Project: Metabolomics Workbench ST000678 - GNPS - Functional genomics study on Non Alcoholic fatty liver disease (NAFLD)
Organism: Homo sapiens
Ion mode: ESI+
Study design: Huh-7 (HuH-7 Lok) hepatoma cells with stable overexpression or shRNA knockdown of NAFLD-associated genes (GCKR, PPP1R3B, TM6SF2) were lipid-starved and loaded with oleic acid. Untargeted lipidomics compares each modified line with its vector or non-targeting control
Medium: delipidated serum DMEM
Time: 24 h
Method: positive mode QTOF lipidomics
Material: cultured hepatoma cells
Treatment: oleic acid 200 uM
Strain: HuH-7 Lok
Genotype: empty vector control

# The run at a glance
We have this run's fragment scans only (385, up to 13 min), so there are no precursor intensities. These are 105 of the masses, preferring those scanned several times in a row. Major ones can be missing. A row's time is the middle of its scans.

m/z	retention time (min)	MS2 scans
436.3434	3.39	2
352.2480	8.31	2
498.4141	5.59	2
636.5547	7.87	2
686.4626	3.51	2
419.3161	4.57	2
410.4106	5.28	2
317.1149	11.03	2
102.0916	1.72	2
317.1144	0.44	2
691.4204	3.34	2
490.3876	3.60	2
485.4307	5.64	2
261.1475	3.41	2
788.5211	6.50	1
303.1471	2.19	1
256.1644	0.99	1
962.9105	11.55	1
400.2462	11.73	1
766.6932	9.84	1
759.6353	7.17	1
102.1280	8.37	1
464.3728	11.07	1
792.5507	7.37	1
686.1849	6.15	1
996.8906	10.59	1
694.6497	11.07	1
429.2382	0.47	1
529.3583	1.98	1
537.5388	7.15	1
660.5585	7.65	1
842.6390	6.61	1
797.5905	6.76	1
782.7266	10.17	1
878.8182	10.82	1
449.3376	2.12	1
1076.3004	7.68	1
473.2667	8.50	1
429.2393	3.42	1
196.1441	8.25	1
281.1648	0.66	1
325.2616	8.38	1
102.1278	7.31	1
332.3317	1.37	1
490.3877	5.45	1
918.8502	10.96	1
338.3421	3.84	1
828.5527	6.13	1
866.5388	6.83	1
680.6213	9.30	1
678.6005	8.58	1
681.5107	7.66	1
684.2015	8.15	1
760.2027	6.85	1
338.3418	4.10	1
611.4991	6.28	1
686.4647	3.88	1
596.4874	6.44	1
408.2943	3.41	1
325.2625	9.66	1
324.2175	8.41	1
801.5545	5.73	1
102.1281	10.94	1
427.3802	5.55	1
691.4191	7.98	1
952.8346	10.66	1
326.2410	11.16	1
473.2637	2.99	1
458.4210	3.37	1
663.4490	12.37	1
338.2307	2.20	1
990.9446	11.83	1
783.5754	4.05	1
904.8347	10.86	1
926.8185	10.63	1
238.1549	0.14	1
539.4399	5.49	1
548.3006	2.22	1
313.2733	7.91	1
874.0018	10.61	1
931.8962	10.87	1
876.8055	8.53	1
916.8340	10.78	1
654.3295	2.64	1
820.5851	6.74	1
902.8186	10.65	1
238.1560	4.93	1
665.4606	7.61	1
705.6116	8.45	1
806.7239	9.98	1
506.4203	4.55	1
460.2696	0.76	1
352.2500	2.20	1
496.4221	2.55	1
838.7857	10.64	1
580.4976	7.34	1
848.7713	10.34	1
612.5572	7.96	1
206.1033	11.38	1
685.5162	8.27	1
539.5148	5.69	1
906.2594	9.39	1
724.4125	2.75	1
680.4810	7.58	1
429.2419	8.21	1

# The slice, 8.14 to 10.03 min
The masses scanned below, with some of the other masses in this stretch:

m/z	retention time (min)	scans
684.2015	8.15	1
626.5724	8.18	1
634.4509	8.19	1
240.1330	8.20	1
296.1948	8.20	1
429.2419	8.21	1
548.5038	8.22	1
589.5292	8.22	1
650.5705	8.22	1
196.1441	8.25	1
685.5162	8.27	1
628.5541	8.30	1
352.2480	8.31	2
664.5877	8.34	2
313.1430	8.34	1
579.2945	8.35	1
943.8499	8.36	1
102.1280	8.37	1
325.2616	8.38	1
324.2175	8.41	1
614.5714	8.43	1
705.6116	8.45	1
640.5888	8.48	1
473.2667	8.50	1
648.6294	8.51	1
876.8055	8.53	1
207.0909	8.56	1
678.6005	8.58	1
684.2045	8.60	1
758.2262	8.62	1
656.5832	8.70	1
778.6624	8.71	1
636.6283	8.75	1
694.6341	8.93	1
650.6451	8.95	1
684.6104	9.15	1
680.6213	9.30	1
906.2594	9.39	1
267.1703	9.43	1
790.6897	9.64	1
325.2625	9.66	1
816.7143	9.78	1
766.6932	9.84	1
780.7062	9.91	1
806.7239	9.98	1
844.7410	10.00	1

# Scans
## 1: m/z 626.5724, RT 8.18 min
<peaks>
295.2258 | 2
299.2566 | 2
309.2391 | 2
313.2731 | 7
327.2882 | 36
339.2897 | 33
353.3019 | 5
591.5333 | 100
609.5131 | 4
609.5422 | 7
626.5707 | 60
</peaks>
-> Level 3: DG 17:0_18:1 | C38H72O5 | [M+NH4]+. Chain lengths come from the fragments; sn-positions and double-bond positions are open.
Fragment ions: 626.5707 C38H76NO5+ (precursor); 609.5422 C38H73O5+; 591.5333 C38H71O4+; 339.2897 C21H39O3+; 327.2882 C20H39O3+; 313.2731 C19H37O3+

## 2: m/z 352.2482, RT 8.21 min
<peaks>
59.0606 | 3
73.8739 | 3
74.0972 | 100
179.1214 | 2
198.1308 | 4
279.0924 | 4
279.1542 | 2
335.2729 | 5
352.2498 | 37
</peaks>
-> Composition C20H34NO4+; not identified further. This scan alone may not settle the call.

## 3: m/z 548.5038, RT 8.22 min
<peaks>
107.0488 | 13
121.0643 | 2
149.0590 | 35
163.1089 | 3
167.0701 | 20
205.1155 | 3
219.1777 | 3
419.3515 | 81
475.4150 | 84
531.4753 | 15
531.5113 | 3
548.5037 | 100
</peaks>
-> Likely Irganox 1076, CCCCCCCCCCCCCCCCCCOC(=O)CCc1cc(C(C)(C)C)c(O)c(C(C)(C)C)c1 or a close isomer (C35H62O3, [M+NH4]+). Confidence 0.77. Class: Fatty Acyls.
Fragment ions: 548.5037 C35H66NO3+ (precursor); 531.4753 C35H63O3+; 475.4150 C31H55O3+; 419.3515 C27H47O3+; 167.0701 C9H11O3+; 149.0590 C9H9O2+; 107.0488 C7H7O+

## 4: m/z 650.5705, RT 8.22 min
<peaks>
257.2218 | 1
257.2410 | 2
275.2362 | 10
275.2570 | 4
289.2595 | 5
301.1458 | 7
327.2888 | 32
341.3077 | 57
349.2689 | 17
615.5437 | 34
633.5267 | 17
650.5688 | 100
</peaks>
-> Composition C40H76NO5+; not identified further. Confidence 0.94. Class: Glycerolipids.
Fragment ions: 650.5688 C40H76NO5+ (precursor); 341.3077 C24H39N+•; 327.2888 C20H39O3+; 275.2570 C16H35O3+; 275.2362 C19H31O+

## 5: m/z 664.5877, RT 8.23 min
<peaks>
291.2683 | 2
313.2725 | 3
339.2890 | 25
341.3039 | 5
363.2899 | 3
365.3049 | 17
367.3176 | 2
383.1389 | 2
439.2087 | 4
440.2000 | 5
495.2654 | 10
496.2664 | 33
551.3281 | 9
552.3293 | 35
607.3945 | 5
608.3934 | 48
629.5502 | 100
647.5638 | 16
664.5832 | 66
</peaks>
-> DG 18:1_20:2, C41H74O5, [M+NH4]+; diacylglycerol by its class-specific fragments.
Fragment ions: 664.5832 C41H78NO5+ (precursor); 629.5502 C41H73O4+; 365.3049 C23H41O3+; 341.3039 C21H41O3+; 339.2890 C21H39O3+

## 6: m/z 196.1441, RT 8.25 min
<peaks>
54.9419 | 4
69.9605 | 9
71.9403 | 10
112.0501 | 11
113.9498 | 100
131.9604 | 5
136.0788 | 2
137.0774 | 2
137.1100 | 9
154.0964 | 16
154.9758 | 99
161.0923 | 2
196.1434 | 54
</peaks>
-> Mass differences fit C3H6 to 154.0964. Small ions: 154.0964 C7H12N3O+, 112.0501 C4H6N3O+.

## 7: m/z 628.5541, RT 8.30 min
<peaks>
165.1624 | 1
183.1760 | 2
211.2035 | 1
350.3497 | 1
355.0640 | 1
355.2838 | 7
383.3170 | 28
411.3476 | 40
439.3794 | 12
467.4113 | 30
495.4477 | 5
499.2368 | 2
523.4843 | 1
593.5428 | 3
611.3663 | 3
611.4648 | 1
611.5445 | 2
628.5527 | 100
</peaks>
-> Lipid: TG 34:0 (C37H70O6, [M+NH4]+). Sum composition; the individual chains are not resolved.
Fragment ions: 628.5527 C37H74NO6+ (precursor); 355.2838 C21H39O4+

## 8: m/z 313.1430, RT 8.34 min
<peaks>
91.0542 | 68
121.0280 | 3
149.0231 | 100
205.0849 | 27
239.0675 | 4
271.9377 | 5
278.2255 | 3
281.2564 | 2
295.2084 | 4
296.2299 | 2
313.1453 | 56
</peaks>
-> Ranked ion formulas (unconfirmed): C19H21O4+ 0.57; C14H22ClN4O2+ 0.09. Top candidate: [M+H]+ of C19H20O4. Assuming C19H21O4+: fragments: 205.0849 C12H13O3+, 149.0231 C8H5O3+, 91.0542 C7H7+.

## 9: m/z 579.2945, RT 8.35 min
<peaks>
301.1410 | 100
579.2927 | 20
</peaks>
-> Best ion formula, uncertain: C32H44NaO8+. This scan alone may not settle the call. Confidence 0.80.

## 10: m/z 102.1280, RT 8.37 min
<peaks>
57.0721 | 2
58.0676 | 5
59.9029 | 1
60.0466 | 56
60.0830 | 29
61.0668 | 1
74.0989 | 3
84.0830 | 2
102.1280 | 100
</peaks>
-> Best ion formula, uncertain: C6H16N+.

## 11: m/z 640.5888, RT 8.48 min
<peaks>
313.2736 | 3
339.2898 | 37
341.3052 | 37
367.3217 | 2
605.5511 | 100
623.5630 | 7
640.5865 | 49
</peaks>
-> Composition C39H78NO5+; not identified further.

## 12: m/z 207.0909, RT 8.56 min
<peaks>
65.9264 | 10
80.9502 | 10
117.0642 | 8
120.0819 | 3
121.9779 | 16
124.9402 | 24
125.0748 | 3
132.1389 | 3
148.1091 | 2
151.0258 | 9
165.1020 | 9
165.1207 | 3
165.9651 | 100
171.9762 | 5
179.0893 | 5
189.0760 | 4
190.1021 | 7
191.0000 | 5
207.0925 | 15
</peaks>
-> Likely inorganic or metal-containing ion. Confidence 0.80.

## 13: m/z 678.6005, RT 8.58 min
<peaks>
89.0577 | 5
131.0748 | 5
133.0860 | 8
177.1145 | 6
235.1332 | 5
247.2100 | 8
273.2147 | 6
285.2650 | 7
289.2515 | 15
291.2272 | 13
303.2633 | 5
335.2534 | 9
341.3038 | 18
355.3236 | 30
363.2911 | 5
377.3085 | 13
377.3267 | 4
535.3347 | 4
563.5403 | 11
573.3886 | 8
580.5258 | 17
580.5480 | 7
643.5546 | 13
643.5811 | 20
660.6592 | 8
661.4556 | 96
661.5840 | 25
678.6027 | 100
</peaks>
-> Best ion formula, uncertain: C42H80NO5+. This scan alone may not settle the call.

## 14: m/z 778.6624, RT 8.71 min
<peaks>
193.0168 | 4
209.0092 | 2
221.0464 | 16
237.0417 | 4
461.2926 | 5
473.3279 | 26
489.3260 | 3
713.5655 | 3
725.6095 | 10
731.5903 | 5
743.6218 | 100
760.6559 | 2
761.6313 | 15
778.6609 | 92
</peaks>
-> Mass differences fit NH3 to 761.6313, H2O + NH3 to 743.6218.

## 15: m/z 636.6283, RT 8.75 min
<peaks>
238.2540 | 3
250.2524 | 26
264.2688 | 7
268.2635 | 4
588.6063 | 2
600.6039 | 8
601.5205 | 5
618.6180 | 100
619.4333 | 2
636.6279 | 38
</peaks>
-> A weak lead: Cer 41:1;O2, C41H81NO3, [M+H]+. Confidence 0.53.
Fragment ions: 636.6279 C41H82NO3+ (precursor); 618.6180 C41H80NO2+; 600.6039 C41H78NO+; 264.2688 C18H34N+; 250.2524 C17H32N+

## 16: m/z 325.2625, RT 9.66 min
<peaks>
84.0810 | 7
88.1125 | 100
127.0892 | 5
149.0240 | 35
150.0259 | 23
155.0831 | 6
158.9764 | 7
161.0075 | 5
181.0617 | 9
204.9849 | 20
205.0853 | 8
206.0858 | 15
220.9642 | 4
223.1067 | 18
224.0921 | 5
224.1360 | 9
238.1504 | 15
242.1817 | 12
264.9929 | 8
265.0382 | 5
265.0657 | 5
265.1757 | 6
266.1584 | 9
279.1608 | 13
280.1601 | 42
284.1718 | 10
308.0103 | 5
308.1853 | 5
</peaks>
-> Small ions: 88.1125 C5H14N+, 84.0810 C5H10N+.

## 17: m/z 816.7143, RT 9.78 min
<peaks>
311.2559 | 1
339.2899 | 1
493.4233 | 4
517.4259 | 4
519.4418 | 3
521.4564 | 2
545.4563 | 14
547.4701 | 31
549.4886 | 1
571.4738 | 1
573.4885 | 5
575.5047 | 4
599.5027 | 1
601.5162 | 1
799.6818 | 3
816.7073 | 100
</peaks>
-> C51H94NO6+; most likely C51H90O6 as [M+NH4]+. No structure assigned. Confidence 0.99.
Fragment ions: 816.7073 C51H94NO6+ (precursor); 799.6818 C51H91O6+; 547.4701 C35H63O4+; 545.4563 C35H61O4+; 521.4564 C33H61O4+; 493.4233 C31H57O4+

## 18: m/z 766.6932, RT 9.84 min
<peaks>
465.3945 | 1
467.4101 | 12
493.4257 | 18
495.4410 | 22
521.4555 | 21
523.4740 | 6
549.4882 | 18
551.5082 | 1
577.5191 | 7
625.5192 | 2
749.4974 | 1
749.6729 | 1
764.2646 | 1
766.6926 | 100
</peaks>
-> triacylglycerol; TG 44:1; C47H88O6; [M+NH4]+. Only the total of carbons and double bonds is known.
Fragment ions: 766.6926 C47H92NO6+ (precursor); 577.5191 C37H69O4+; 549.4882 C35H65O4+; 521.4555 C33H61O4+; 495.4410 C31H59O4+

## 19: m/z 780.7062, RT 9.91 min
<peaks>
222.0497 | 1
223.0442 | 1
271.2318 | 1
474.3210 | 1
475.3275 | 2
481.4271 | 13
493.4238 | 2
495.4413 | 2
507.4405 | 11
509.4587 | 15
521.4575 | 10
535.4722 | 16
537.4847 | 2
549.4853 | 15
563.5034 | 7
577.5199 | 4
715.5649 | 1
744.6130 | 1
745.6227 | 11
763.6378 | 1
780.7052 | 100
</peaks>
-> [M+NH4]+ of TG 45:1, C48H90O6 (rule-based lipid annotation). Sum composition; the individual chains are not resolved.
Fragment ions: 780.7052 C48H94NO6+ (precursor); 563.5034 C36H67O4+; 549.4853 C35H65O4+; 537.4847 C34H65O4+; 535.4722 C34H63O4+; 507.4405 C32H59O4+; 493.4238 C31H57O4+

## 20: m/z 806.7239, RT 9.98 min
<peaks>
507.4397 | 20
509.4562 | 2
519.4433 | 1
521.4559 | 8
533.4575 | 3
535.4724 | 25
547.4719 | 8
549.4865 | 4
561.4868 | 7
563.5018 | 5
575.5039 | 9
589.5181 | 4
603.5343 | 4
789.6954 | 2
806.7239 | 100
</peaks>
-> Level 3: TG 47:2 | C50H92O6 | [M+NH4]+. Sum composition; the individual chains are not resolved.
Fragment ions: 806.7239 C50H96NO6+ (precursor); 789.6954 C50H93O6+; 603.5343 C39H71O4+; 589.5181 C38H69O4+; 575.5039 C37H67O4+; 563.5018 C36H67O4+; 561.4868 C36H65O4+; 549.4865 C35H65O4+; 547.4719 C35H63O4+; 535.4724 C34H63O4+; 521.4559 C33H61O4+; 509.4562 C32H61O4+; 507.4397 C32H59O4+

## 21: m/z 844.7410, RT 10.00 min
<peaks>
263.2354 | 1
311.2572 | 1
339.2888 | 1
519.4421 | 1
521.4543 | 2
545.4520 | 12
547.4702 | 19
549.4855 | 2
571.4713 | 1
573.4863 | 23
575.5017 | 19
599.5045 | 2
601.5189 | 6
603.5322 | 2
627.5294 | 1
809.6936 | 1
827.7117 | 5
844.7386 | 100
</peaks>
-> Lipid: TG 50:4 (C53H94O6, [M+NH4]+). Only the total of carbons and double bonds is known.
Fragment ions: 844.7386 C53H98NO6+ (precursor); 827.7117 C53H95O6+; 603.5322 C39H71O4+; 601.5189 C39H69O4+; 575.5017 C37H67O4+; 573.4863 C37H65O4+; 571.4713 C37H63O4+; 549.4855 C35H65O4+; 547.4702 C35H63O4+; 545.4520 C35H61O4+; 521.4543 C33H61O4+; 339.2888 C21H39O3+; 311.2572 C19H35O3+

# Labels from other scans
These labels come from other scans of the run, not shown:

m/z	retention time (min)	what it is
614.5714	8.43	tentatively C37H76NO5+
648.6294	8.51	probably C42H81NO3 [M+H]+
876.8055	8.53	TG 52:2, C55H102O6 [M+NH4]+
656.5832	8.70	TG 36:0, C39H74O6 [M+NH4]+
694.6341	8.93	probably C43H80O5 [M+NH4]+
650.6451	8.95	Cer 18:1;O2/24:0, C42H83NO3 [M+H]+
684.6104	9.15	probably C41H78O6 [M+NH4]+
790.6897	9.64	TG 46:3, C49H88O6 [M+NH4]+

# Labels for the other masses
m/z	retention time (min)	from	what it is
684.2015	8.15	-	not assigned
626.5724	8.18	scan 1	DG 17:0_18:1, C38H72O5 [M+NH4]+
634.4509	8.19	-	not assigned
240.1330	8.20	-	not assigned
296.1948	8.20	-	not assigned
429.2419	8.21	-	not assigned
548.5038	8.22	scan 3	likely Irganox 1076 or an isomer, C35H62O3 [M+NH4]+, usually a lab contaminant
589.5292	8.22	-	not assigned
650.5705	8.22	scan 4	C40H76NO5+
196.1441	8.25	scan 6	not assigned
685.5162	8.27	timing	probably [M+K]+ of the molecule that gives 664.5877 (DG 18:1_20:2)
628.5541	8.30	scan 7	TG 34:0, C37H70O6 [M+NH4]+
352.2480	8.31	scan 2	probably C20H34NO4+
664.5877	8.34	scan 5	DG 18:1_20:2, C41H74O5 [M+NH4]+
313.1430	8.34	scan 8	not assigned
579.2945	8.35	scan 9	tentatively C32H44NaO8+
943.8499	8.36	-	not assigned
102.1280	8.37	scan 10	tentatively C6H16N+
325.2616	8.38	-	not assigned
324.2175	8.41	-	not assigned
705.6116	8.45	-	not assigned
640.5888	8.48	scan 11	probably C39H78NO5+
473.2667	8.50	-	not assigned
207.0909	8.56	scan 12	probably an inorganic or metal-containing ion
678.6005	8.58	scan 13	tentatively C42H80NO5+
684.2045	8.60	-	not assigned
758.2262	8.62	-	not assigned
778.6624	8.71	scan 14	not assigned
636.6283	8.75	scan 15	tentatively Cer 41:1;O2, C41H81NO3 [M+H]+
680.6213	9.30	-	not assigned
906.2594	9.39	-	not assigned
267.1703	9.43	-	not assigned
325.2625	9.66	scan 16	not assigned
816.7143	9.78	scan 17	probably C51H90O6 [M+NH4]+
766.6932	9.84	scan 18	TG 44:1, C47H88O6 [M+NH4]+
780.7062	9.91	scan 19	TG 45:1, C48H90O6 [M+NH4]+
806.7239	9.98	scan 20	TG 47:2, C50H92O6 [M+NH4]+
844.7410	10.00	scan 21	TG 50:4, C53H94O6 [M+NH4]+

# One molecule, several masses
- At 8.34 min, 2 masses probably come from one molecule, DG 18:1_20:2 (C41H74O5): 664.5877 [M+NH4]+ and 685.5162 [M+K]+.